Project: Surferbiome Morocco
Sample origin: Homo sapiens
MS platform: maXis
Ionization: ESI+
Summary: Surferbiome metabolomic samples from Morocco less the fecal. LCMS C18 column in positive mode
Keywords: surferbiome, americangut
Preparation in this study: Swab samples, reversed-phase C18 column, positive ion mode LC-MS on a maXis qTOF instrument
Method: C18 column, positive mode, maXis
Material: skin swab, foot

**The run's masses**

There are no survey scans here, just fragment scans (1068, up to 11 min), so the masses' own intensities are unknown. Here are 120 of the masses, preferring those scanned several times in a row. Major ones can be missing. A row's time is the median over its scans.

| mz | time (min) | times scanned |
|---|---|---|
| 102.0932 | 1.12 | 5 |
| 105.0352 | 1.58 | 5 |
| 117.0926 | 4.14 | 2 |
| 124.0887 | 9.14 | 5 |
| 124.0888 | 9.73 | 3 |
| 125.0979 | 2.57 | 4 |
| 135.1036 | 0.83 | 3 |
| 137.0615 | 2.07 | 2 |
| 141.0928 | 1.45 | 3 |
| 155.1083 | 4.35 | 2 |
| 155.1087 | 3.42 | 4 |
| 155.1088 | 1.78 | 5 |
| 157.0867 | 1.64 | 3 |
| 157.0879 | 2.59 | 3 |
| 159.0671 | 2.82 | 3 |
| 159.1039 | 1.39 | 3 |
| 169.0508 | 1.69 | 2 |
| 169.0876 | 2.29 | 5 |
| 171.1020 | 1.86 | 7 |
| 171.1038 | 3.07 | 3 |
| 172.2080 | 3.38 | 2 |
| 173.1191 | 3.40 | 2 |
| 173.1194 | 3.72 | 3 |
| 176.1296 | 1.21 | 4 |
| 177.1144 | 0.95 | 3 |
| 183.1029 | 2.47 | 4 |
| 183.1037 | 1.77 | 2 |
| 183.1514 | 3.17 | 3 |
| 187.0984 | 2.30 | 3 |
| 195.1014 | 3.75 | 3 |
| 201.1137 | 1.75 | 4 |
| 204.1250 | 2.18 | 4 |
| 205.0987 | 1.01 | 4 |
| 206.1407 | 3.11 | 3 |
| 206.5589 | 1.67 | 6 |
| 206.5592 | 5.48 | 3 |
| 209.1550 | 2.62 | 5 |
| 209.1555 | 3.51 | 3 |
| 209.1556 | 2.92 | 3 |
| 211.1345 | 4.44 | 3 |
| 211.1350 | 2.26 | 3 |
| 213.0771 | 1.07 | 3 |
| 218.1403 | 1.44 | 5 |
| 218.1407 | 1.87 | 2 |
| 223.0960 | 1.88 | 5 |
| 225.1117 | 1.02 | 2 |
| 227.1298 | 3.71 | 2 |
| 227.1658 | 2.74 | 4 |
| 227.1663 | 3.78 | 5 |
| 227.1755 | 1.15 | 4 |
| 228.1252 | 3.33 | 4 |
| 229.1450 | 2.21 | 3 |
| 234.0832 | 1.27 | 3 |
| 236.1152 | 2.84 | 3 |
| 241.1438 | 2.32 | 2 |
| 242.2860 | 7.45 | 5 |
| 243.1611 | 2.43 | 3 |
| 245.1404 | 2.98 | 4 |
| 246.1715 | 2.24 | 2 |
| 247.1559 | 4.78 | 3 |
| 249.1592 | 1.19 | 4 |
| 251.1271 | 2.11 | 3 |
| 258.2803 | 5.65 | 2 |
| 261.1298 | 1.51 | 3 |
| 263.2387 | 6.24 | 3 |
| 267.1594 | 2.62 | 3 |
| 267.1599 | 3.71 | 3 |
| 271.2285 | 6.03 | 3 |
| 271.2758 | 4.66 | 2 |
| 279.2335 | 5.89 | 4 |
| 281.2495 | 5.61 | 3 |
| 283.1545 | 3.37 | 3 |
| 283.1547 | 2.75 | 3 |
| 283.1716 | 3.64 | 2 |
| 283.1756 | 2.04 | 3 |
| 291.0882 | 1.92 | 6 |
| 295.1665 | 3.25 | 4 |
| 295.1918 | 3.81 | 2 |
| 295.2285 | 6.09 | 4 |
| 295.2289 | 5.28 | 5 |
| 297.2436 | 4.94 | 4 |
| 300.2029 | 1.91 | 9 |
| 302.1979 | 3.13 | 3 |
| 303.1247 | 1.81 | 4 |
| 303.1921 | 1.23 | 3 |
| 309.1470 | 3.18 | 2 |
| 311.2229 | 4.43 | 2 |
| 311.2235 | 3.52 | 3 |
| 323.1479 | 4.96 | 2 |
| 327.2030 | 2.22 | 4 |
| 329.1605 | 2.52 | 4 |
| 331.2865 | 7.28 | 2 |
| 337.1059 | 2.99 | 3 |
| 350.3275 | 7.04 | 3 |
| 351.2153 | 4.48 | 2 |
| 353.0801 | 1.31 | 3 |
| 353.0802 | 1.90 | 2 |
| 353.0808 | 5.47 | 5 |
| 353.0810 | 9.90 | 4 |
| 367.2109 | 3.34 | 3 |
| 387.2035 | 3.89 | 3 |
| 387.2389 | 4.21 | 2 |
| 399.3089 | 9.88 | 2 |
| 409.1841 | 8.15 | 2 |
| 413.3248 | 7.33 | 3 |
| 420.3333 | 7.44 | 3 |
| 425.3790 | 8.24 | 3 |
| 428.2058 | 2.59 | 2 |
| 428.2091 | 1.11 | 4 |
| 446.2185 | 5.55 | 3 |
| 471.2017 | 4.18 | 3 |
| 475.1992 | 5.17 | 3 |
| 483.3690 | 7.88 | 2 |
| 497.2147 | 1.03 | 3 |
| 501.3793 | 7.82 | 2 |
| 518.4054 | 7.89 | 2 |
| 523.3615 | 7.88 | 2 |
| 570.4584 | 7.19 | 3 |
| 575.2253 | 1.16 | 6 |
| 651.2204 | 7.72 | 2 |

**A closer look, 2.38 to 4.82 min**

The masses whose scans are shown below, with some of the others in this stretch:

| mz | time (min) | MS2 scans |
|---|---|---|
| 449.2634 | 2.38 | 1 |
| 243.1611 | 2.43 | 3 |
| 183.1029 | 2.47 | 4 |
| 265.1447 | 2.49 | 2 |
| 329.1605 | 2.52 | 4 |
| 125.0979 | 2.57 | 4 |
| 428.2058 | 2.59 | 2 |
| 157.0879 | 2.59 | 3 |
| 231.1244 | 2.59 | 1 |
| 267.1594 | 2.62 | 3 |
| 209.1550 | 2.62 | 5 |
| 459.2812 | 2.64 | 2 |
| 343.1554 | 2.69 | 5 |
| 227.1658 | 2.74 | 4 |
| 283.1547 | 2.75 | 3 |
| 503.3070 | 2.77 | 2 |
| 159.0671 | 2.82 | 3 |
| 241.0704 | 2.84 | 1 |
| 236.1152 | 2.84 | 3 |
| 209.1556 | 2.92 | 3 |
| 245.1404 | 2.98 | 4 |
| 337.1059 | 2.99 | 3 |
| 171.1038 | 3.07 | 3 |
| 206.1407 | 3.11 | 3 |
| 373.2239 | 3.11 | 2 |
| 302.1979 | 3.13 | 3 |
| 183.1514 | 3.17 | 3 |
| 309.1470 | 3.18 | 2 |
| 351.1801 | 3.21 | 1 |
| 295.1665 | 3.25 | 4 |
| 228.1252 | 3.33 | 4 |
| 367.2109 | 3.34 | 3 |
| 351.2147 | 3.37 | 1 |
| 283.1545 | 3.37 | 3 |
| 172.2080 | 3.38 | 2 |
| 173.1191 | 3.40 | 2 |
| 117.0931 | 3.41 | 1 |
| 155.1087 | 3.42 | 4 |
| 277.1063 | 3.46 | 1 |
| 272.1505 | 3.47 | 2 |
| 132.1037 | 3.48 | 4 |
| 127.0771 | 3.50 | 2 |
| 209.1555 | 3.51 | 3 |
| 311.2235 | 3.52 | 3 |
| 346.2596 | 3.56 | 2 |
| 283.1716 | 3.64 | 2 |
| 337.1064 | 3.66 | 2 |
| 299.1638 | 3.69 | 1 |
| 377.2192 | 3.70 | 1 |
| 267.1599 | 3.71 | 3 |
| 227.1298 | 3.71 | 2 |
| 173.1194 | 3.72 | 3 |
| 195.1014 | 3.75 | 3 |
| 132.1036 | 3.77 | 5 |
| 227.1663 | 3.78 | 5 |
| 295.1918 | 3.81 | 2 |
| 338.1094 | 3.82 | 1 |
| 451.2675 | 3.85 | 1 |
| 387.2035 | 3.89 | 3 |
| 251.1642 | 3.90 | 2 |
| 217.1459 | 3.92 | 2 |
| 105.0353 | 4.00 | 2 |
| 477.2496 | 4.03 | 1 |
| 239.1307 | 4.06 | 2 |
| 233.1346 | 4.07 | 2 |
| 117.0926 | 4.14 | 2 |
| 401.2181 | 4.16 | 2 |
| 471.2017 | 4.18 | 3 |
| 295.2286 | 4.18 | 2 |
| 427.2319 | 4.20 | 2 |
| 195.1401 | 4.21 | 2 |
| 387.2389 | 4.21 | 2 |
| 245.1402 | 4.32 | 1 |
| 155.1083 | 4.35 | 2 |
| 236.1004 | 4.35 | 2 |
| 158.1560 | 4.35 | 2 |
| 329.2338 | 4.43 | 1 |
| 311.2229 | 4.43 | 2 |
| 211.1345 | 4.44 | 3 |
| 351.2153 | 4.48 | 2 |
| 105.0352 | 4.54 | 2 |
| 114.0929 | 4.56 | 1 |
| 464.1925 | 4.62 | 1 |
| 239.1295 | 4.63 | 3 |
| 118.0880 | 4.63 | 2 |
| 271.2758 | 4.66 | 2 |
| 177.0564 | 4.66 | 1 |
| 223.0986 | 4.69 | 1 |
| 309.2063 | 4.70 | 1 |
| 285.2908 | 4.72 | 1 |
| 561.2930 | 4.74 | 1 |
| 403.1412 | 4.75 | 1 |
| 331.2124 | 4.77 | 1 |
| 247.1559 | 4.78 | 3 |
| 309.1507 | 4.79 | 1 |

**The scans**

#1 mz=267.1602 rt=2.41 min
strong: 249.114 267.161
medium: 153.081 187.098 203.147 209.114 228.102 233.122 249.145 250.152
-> Tentative composition C15H23O4+.

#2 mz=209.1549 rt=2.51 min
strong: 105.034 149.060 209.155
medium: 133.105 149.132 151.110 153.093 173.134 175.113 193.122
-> Tentative composition C13H21O2+.

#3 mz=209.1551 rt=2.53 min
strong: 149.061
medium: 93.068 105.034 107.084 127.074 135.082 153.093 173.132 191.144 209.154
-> Tentative composition C13H21O2+.

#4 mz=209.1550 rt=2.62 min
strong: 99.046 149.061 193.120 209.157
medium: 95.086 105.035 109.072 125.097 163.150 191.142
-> Tentative composition C13H21O2+.

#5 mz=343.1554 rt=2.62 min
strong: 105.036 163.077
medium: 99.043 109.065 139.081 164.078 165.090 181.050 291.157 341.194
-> [M+H]+ of C20H22O5; probably Di(propylene glycol) dibenzoate, CC(COCC(C)OC(=O)c1ccccc1)OC(=O)c1ccccc1 or a near isomer. Class: Benzene and substituted derivatives.
Candidates for C20H22O5 [M+H]+, with the chance of each:
Di(propylene glycol) dibenzoate, CC(COCC(C)OC(=O)c1ccccc1)OC(=O)c1ccccc1: 43%
3-(3-benzoyloxypropoxy)propyl benzoate, O=C(OCCCOCCCOC(=O)c1ccccc1)c1ccccc1: 6%
2-(2-benzoyloxypropoxy)propyl benzoate, CC(COC(=O)c1ccccc1)OCC(C)OC(=O)c1ccccc1: 6%
3-(2-benzoyloxypropoxy)propyl benzoate, CC(COCCCOC(=O)c1ccccc1)OC(=O)c1ccccc1: 3%
something else: 42%
Annotated peaks:
105.036 C7H5O+
109.065 C7H9O+
163.077 C10H11O2+
181.050 C9H9O4+

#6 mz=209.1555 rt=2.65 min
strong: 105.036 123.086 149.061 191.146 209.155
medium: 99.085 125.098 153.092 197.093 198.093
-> Tentative composition C13H21O2+. Much of the strong signal is not assigned to this ion.

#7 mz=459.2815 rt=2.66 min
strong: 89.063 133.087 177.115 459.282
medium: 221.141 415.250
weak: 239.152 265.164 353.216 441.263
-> C20H42O11, seen as [M+H]+; assigned to decaethylene glycol, OCCOCCOCCOCCOCCOCCOCCOCCOCCOCCO. Class: Organooxygen compounds.
Candidates for C20H42O11 [M+H]+, with the chance of each:
decaethylene glycol, OCCOCCOCCOCCOCCOCCOCCOCCOCCOCCO: 92%
something else: 8%
Annotated peaks:
133.087 C6H13O3+ (piece *CCOCCOCCO)
177.115 C8H17O4+ (piece *CCOCCOCCOCCO)
221.141 C10H21O5+ (piece *CCOCCOCCOCCOCCO)
239.152 C10H23O6+ (piece *OCCOCCOCCOCCOCCO)
353.216 C16H33O8+ (piece *CCOCCOCCOCCOCCOCCOCCOCCO)
459.282 C20H43O11+ precursor

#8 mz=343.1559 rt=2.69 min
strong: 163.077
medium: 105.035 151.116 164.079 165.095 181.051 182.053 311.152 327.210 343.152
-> [M+H]+ of C20H22O5; probably Di(propylene glycol) dibenzoate, CC(COCC(C)OC(=O)c1ccccc1)OC(=O)c1ccccc1 or a near isomer.
Candidates for C20H22O5 [M+H]+, with the chance of each:
Di(propylene glycol) dibenzoate, CC(COCC(C)OC(=O)c1ccccc1)OC(=O)c1ccccc1: 43%
3-(3-benzoyloxypropoxy)propyl benzoate, O=C(OCCCOCCCOC(=O)c1ccccc1)c1ccccc1: 6%
2-(2-benzoyloxypropoxy)propyl benzoate, CC(COC(=O)c1ccccc1)OCC(C)OC(=O)c1ccccc1: 6%
something else: 45%
Annotated peaks:
105.035 C7H5O+
163.077 C10H11O2+
181.051 C9H9O4+

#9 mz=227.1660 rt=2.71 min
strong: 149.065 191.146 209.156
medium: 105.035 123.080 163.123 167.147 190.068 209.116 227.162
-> Composition C13H23O3+; not identified further.

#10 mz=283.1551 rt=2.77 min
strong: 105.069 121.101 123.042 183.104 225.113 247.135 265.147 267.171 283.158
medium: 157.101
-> Composition C15H23O5+; not identified further.
Candidates for C15H22O5 [M+H]+, with the chance of each:
artemisinin, CC1CCC2C(C)C(=O)OC3OC4(C)CCC1C32OO4: 24%
CC1CCC2C(C)C(=O)OC23C2OOC(C)(CCC13)O2: 5%
Carabrolactone A, CC1C(=O)OC2CC3(C)OC3CC(O)C3(C)OC3CC21: 4%
something else: 67%
Annotated peaks:
121.101 C9H13+
157.101 C12H13+
183.104 C10H15O3+
225.113 C12H17O4+ (loss of C3H6O)
247.135 C15H19O3+ (loss of 2 H2O)
265.147 C15H21O4+ (loss of H2O)
283.158 C15H23O5+ precursor

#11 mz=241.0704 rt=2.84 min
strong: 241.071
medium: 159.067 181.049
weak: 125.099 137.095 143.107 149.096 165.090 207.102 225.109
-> Tentatively triacetin, CC(=O)OCC(COC(C)=O)OC(C)=O (C9H14O6, [M+Na]+).
Candidates for C9H14O6 [M+Na]+, with the chance of each:
triacetin, CC(=O)OCC(COC(C)=O)OC(C)=O: 56%
something else: 44%
Annotated peaks:
159.067 C7H11O4+ (loss of C2H3NaO2)
181.049 C7H10NaO4+ (loss of C2H4O2)
241.071 C9H14NaO6+ precursor

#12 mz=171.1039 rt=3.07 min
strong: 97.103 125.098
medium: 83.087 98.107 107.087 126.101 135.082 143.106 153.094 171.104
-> Composition C9H15O3+; not identified further. Possibly formed in the source.
Annotated peaks:
83.087 C6H11+ (loss of C3H4O3)
97.103 C7H13+ (loss of C2H2O3)
107.087 C8H11+ (loss of CH2O2 + H2O)
125.098 C8H13O+ (loss of CH2O2)
135.082 C9H11O+ (loss of 2 H2O)
143.106 C8H15O2+ (loss of CO)
171.104 C9H15O3+ precursor

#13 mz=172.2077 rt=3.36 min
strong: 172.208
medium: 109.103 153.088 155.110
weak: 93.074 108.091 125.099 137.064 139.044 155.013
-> No formula scored well. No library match.

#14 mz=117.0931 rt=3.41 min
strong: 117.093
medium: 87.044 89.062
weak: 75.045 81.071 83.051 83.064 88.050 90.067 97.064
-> Likely formula C6H12O2 ([M+H]+, ion C6H13O2+). Class: Fatty Acyls.
Candidates for C6H12O2 [M+H]+, with the chance of each:
hexanoate, CCCCCC(=O)O: 37%
4-Methylvaleric acid, CC(C)CCC(=O)O: 7%
2-Methylvaleric Acid, CCCC(C)C(=O)O: 4%
2,2-dimethylbutyric acid, CCC(C)(C)C(=O)O: 3%
2-ethylbutyric acid, CCC(CC)C(=O)O: 3%
something else: 46%
Annotated peaks:
75.045 C3H7O2+ (loss of C3H6)
81.071 C6H9+ (loss of 2 H2O)
83.051 C5H7O+
87.044 C4H7O2+ (loss of C2H6)
89.062 C4H9O2+ (loss of C2H4)
117.093 C6H13O2+ precursor

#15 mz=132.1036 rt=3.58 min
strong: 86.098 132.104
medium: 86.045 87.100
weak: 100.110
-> Likely formula C6H13NO2 ([M+H]+, ion C6H14NO2+). Class: Carboxylic acids and derivatives.
Candidates for C6H13NO2 [M+H]+, with the chance of each:
Leucine, CC(C)CC(N)C(=O)O: 26%
Isoleucine, CCC(C)C(N)C(=O)O: 4%
something else: 70%
Annotated peaks:
86.098 C5H12N+ (loss of CH2O2)
132.104 C6H14NO2+ precursor

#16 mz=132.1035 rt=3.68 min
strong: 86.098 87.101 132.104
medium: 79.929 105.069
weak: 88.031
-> Likely formula C6H13NO2 ([M+H]+, ion C6H14NO2+).
Candidates for C6H13NO2 [M+H]+, with the chance of each:
Leucine, CC(C)CC(N)C(=O)O: 26%
Isoleucine, CCC(C)C(N)C(=O)O: 4%
something else: 70%
Annotated peaks:
86.098 C5H12N+ (loss of CH2O2)
132.104 C6H14NO2+ precursor

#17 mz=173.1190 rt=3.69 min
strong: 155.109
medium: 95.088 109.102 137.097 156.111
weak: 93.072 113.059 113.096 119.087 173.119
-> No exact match. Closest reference: delta-Decalactone, CCCCCC1CCCC(=O)O1 ([M+H]+ 171.1380), shifted by +1.9793 (+O -CH2). That gives C9H16O3 ([M+H]+). The link is tentative.
Annotated peaks:
93.072 C7H9+
95.088 C7H11+ (loss of C2H6O3)
109.102 C8H13+ (loss of CH2O2 + H2O)
113.096 C7H13O+ (loss of C2H4O2)
137.097 C9H13O+ (loss of 2 H2O)
155.109 C9H15O2+ (loss of H2O)
173.119 C9H17O3+ precursor

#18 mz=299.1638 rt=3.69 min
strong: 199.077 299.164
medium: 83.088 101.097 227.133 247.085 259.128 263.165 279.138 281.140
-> Tentative composition C19H23O3+. A better scan would help confirm this.

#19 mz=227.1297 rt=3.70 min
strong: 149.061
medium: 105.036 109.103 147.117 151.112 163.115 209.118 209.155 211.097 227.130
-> Composition C12H19O4+; not identified further.
Annotated peaks:
105.036 C7H5O+
109.103 C8H13+
147.117 C11H15+ (loss of CH4O4)
149.061 C9H9O2+
151.112 C10H15O+ (loss of C2H4O3)
209.118 C12H17O3+ (loss of H2O)
211.097 C11H15O4+ (loss of CH4)
227.130 C12H19O4+ precursor

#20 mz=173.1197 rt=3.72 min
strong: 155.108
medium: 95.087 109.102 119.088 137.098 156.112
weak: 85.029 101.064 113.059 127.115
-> Likely formula C9H16O3 ([M+H]+, ion C9H17O3+).
Candidates for C9H16O3 [M+H]+, with the chance of each:
4-oxononanoic acid, CCCCCC(=O)CCC(=O)O: 20%
6-(2-hydroxybutyl)oxan-2-one, CCC(O)CC1CCCC(=O)O1: 6%
something else: 74%
Annotated peaks:
85.029 C4H5O2+ (loss of C5H12O)
95.087 C7H11+ (loss of C2H6O3)
109.102 C8H13+ (loss of CH2O2 + H2O)
119.088 C9H11+ (loss of 3 H2O)
137.098 C9H13O+ (loss of 2 H2O)
155.108 C9H15O2+ (loss of H2O)

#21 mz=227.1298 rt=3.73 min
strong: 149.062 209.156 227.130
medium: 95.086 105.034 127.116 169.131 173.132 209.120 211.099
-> Composition C12H19O4+; not identified further.
Annotated peaks:
95.086 C7H11+
105.034 C7H5O+
149.062 C9H9O2+
209.120 C12H17O3+ (loss of H2O)
211.099 C11H15O4+ (loss of CH4)
227.130 C12H19O4+ precursor

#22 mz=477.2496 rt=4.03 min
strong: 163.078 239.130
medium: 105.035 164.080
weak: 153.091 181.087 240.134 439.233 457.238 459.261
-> Composition C26H37O8+; not identified further.
Annotated peaks:
105.035 C7H5O+
163.078 C10H11O2+
239.130 C13H19O4+

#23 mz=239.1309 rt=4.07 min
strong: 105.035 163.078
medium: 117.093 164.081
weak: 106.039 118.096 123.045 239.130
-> Likely formula C13H18O4 ([M+H]+, ion C13H19O4+). Class: Benzene and substituted derivatives.
Annotated peaks:
105.035 C7H5O+
117.093 C6H13O2+
163.078 C10H11O2+ (loss of C3H8O2)
239.130 C13H19O4+ precursor

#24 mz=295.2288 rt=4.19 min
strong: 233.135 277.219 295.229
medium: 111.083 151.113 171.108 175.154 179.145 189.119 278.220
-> Composition C18H31O3+; not identified further.
Annotated peaks:
151.113 C10H15O+
179.145 C12H19O+
277.219 C18H29O2+ (loss of H2O)
295.229 C18H31O3+ precursor

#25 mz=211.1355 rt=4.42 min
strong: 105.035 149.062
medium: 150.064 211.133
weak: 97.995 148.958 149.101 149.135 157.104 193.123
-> Likely formula C12H18O3 ([M+H]+, ion C12H19O3+).
Annotated peaks:
105.035 C7H5O+
149.062 C9H9O2+
149.135 C11H17+ (loss of CH2O3)
157.104 C12H13+ (loss of 3 H2O)
193.123 C12H17O2+ (loss of H2O)
211.133 C12H19O3+ precursor

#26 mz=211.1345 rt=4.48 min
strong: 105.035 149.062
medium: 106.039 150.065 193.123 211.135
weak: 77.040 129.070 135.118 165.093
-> Likely formula C12H18O3 ([M+H]+, ion C12H19O3+).
Annotated peaks:
105.035 C7H5O+
135.118 C10H15+ (loss of C2H4O3)
149.062 C9H9O2+
165.093 C10H13O2+ (loss of C2H6O)
193.123 C12H17O2+ (loss of H2O)
211.135 C12H19O3+ precursor

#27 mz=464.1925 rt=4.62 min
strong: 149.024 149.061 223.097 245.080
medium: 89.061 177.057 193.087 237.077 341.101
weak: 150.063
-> Likely formula C23H26O9 ([M+NH4]+, ion C23H30NO9+). Class: Benzene and substituted derivatives. A better scan would help confirm this.
Candidates for C23H26O9 [M+NH4]+, with the chance of each:
O=C(OCCOCCOC(=O)c1ccccc1C(=O)OCCOCCO)c1ccccc1 (in silico): 18%
something else: 82%
Annotated peaks:
89.061 C4H9O2+
149.024 C8H5O3+
149.061 C9H9O2+
177.057 C10H9O3+
193.087 C11H13O3+
223.097 C12H15O4+
237.077 C12H13O5+

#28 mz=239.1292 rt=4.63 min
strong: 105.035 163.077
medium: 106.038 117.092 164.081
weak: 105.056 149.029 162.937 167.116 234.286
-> Likely formula C13H18O4 ([M+H]+, ion C13H19O4+). A better scan would help confirm this.
Candidates for C13H18O4 [M+H]+, with the chance of each:
1-(2-hydroxypropoxy)propan-2-yl benzoate, CC(O)COCC(C)OC(=O)c1ccccc1: 31%
1-(1-hydroxypropan-2-yloxy)propan-2-yl benzoate, CC(CO)OCC(C)OC(=O)c1ccccc1: 9%
something else: 60%
Annotated peaks:
105.035 C7H5O+
105.056 C4H9O3+
117.092 C6H13O2+
163.077 C10H11O2+ (loss of C3H8O2)

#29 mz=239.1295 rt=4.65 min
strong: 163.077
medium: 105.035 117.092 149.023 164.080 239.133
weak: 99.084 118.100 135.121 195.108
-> Likely formula C13H18O4 ([M+H]+, ion C13H19O4+).
Candidates for C13H18O4 [M+H]+, with the chance of each:
1-(2-hydroxypropoxy)propan-2-yl benzoate, CC(O)COCC(C)OC(=O)c1ccccc1: 38%
1-(1-hydroxypropan-2-yloxy)propan-2-yl benzoate, CC(CO)OCC(C)OC(=O)c1ccccc1: 11%
something else: 51%
Annotated peaks:
105.035 C7H5O+
117.092 C6H13O2+
163.077 C10H11O2+ (loss of C3H8O2)

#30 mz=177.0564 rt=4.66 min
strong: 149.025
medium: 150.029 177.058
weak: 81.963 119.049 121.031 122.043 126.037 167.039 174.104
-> Composition C10H9O3+; not identified further. A better scan would help confirm this.
Candidates for C10H10O4 [M+H-H2O]+, with the chance of each:
Monoethyl phthalate, CCOC(=O)c1ccccc1C(=O)O: 32%
something else: 68%
Annotated peaks:
149.025 C8H5O3+ (loss of C2H4)
177.058 C10H9O3+ precursor

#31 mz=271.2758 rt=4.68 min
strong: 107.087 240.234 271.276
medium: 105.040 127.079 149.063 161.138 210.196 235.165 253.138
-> Tentative composition C16H35N2O+. A better scan would help confirm this. Much of the strong signal is not assigned to this ion.

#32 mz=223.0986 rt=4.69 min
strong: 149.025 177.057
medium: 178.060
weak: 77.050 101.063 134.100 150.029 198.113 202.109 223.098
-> [M+H]+ of Diethyl phthalate (C12H14O4); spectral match. c1(C(=O)OCC)ccccc1C(=O)OCC Stereochemistry is not determined. Class: Benzene and substituted derivatives.
Annotated peaks:
149.025 C8H5O3+ (loss of C4H10O)
177.057 C10H9O3+ (loss of C2H6O)
223.098 C12H15O4+ precursor

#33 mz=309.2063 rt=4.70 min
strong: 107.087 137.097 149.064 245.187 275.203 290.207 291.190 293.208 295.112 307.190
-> Tentative composition C18H29O4+. A better scan would help confirm this. Much of the strong signal is not assigned to this ion.

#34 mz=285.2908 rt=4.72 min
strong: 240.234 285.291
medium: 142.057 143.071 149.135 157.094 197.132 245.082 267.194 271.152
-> Tentative composition C17H37N2O+. A better scan would help confirm this. Much of the strong signal is not assigned to this ion.

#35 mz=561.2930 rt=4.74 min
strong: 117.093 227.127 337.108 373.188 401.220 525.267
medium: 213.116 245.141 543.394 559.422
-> No formula scored well. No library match.

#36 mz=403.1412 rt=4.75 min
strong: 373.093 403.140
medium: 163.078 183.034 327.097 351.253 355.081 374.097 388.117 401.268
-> Tentative composition C21H23O8+.

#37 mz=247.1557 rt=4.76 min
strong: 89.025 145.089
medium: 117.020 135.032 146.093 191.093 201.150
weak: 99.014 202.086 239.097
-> Tentative composition C12H23O5+. A better scan would help confirm this.
Candidates for C12H22O5 [M+H]+, with the chance of each:
butyl 2-(2-butoxy-2-oxoethoxy)acetate, CCCCOC(=O)COCC(=O)OCCCC: 11%
dibutyl (s)-malate, CCCCOC(=O)CC(O)C(=O)OCCCC: 5%
something else: 84%
Annotated peaks:
89.025 C3H5O3+
117.020 C4H5O4+
145.089 C7H13O3+
191.093 C8H15O5+ (loss of C4H8)
201.150 C11H21O3+ (loss of CH2O2)

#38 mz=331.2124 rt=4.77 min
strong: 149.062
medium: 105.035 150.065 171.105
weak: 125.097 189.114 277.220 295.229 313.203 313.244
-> Tentative composition C17H31O6+. A better scan would help confirm this.
Annotated peaks:
105.035 C7H5O+
125.097 C8H13O+
149.062 C9H9O2+
171.105 C9H15O3+
189.114 C9H17O4+
313.203 C17H29O5+ (loss of H2O)

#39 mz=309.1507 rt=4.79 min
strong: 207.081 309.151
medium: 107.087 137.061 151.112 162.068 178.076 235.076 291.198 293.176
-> Tentative composition C20H21O3+.

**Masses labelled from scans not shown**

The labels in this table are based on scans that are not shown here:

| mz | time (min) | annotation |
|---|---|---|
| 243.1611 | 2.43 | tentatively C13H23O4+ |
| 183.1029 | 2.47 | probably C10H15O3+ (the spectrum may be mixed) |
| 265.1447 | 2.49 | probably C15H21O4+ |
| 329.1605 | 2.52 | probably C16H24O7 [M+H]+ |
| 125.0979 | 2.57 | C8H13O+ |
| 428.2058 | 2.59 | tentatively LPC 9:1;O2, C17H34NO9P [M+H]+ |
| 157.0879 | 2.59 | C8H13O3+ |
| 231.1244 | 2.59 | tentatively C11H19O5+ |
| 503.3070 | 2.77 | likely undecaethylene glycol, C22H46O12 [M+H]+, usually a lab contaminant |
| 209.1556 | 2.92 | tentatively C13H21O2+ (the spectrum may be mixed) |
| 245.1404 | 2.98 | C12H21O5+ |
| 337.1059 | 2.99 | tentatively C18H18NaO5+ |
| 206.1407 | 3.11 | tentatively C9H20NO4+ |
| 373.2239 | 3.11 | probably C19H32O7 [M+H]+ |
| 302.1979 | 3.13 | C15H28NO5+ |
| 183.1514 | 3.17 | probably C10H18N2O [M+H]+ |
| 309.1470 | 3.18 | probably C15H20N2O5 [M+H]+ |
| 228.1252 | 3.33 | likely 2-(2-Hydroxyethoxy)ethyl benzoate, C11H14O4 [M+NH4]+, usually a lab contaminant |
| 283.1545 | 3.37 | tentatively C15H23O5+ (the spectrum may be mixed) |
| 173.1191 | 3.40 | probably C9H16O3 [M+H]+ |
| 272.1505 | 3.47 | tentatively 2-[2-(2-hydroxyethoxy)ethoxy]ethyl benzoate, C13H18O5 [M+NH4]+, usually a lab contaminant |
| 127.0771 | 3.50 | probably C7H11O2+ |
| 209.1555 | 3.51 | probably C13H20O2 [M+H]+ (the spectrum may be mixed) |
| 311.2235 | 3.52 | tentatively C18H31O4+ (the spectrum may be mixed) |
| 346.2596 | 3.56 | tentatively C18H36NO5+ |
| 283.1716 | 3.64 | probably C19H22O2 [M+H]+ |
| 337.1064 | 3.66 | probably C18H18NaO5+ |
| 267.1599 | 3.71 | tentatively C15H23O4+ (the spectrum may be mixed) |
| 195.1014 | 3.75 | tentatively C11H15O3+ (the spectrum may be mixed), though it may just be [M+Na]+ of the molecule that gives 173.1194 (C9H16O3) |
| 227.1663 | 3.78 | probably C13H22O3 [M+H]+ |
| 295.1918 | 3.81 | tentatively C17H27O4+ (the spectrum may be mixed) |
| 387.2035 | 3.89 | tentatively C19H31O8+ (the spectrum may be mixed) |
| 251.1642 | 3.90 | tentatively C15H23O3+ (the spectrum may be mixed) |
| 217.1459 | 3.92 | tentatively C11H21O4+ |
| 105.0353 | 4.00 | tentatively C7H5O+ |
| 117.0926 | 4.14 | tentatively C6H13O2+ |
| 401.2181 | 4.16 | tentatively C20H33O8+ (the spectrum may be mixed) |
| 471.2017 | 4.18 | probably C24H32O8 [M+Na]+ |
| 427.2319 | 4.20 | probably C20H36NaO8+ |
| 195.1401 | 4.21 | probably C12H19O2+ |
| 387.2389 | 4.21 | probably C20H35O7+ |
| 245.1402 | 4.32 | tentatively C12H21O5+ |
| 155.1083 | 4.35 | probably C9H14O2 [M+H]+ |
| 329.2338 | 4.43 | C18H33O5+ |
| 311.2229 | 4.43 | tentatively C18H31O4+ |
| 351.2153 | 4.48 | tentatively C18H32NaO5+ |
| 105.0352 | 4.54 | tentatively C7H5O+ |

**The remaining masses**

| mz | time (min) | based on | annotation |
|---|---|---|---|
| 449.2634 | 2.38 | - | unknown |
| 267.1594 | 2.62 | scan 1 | tentatively C15H23O4+ |
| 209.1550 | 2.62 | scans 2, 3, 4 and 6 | tentatively C13H21O2+ |
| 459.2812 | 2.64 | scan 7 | decaethylene glycol, C20H42O11 [M+H]+, usually a lab contaminant |
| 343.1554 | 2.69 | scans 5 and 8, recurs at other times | likely Di(propylene glycol) dibenzoate or an isomer, C20H22O5 [M+H]+, usually a lab contaminant (perhaps background, or a peak's tail) |
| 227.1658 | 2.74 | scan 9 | probably C13H23O3+ |
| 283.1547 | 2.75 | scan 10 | C15H23O5+ |
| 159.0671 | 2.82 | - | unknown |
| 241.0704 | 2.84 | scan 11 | tentatively triacetin, C9H14O6 [M+Na]+ |
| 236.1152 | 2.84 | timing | probably [M+NH4]+ of the molecule that gives 241.0704 (tentatively triacetin) |
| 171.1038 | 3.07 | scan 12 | C9H15O3+ |
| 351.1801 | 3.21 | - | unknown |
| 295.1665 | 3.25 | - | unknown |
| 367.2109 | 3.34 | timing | probably [2M+Na]+ of the molecule that gives 173.1191 (C9H16O3) |
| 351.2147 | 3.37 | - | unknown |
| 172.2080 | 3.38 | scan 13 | unknown |
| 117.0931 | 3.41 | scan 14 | probably C6H12O2 [M+H]+ |
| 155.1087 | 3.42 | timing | probably [M+H-H2O]+ of the molecule that gives 173.1191 (C9H16O3) |
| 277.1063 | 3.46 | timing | probably [M+Na]+ of the molecule that gives 272.1505 (tentatively 2-[2-(2-hydroxyethoxy)ethoxy]ethyl benzoate), usually a lab contaminant |
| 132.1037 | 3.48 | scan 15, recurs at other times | probably C6H13NO2 [M+H]+ (perhaps background, or a peak's tail) |
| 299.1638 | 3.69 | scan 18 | tentatively C19H23O3+ |
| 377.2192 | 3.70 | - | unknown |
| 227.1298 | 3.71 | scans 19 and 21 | C12H19O4+ |
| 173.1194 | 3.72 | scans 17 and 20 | probably C9H16O3 [M+H]+ |
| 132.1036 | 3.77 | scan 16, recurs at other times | probably C6H13NO2 [M+H]+ (perhaps background, or a peak's tail) |
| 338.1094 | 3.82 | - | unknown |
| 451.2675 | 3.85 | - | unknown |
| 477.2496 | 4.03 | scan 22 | C26H37O8+ |
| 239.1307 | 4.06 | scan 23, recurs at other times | probably C13H18O4 [M+H]+ (perhaps background, or a peak's tail) |
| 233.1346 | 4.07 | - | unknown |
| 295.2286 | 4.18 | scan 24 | C18H31O3+ |
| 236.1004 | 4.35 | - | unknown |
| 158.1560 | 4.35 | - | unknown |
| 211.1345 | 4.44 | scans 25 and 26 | probably C12H18O3 [M+H]+ |
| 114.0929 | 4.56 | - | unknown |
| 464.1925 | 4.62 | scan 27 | probably C23H26O9 [M+NH4]+ |
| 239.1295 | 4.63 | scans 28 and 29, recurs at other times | probably C13H18O4 [M+H]+ (perhaps background, or a peak's tail) |
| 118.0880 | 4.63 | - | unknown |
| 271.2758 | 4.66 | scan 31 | tentatively C16H35N2O+ (the spectrum may be mixed) |
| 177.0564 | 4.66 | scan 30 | probably C10H9O3+ |
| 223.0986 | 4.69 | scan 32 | putatively Diethyl phthalate, C12H14O4 [M+H]+, usually a lab contaminant |
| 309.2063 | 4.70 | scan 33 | tentatively C18H29O4+ (the spectrum may be mixed) |
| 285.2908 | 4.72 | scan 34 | tentatively C17H37N2O+ (the spectrum may be mixed) |
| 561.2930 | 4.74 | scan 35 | unknown |
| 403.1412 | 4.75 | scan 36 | tentatively C21H23O8+ |
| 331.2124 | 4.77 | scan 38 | tentatively C17H31O6+ |
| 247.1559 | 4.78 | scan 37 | tentatively C12H23O5+ |
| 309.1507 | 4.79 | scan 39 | tentatively C20H21O3+ |

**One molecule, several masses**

- At 2.84 min, 2 masses probably come from one molecule, tentatively triacetin (C9H14O6): 241.0704 [M+Na]+ and 236.1152 [M+NH4]+.
- At 3.40 min, 3 masses probably come from one molecule, C9H16O3: 173.1191 [M+H]+, 155.1087 [M+H-H2O]+ and 367.2109 [2M+Na]+.
- At 3.47 min, 2 masses probably come from one molecule, tentatively 2-[2-(2-hydroxyethoxy)ethoxy]ethyl benzoate (C13H18O5), usually a lab contaminant: 272.1505 [M+NH4]+ and 277.1063 [M+Na]+.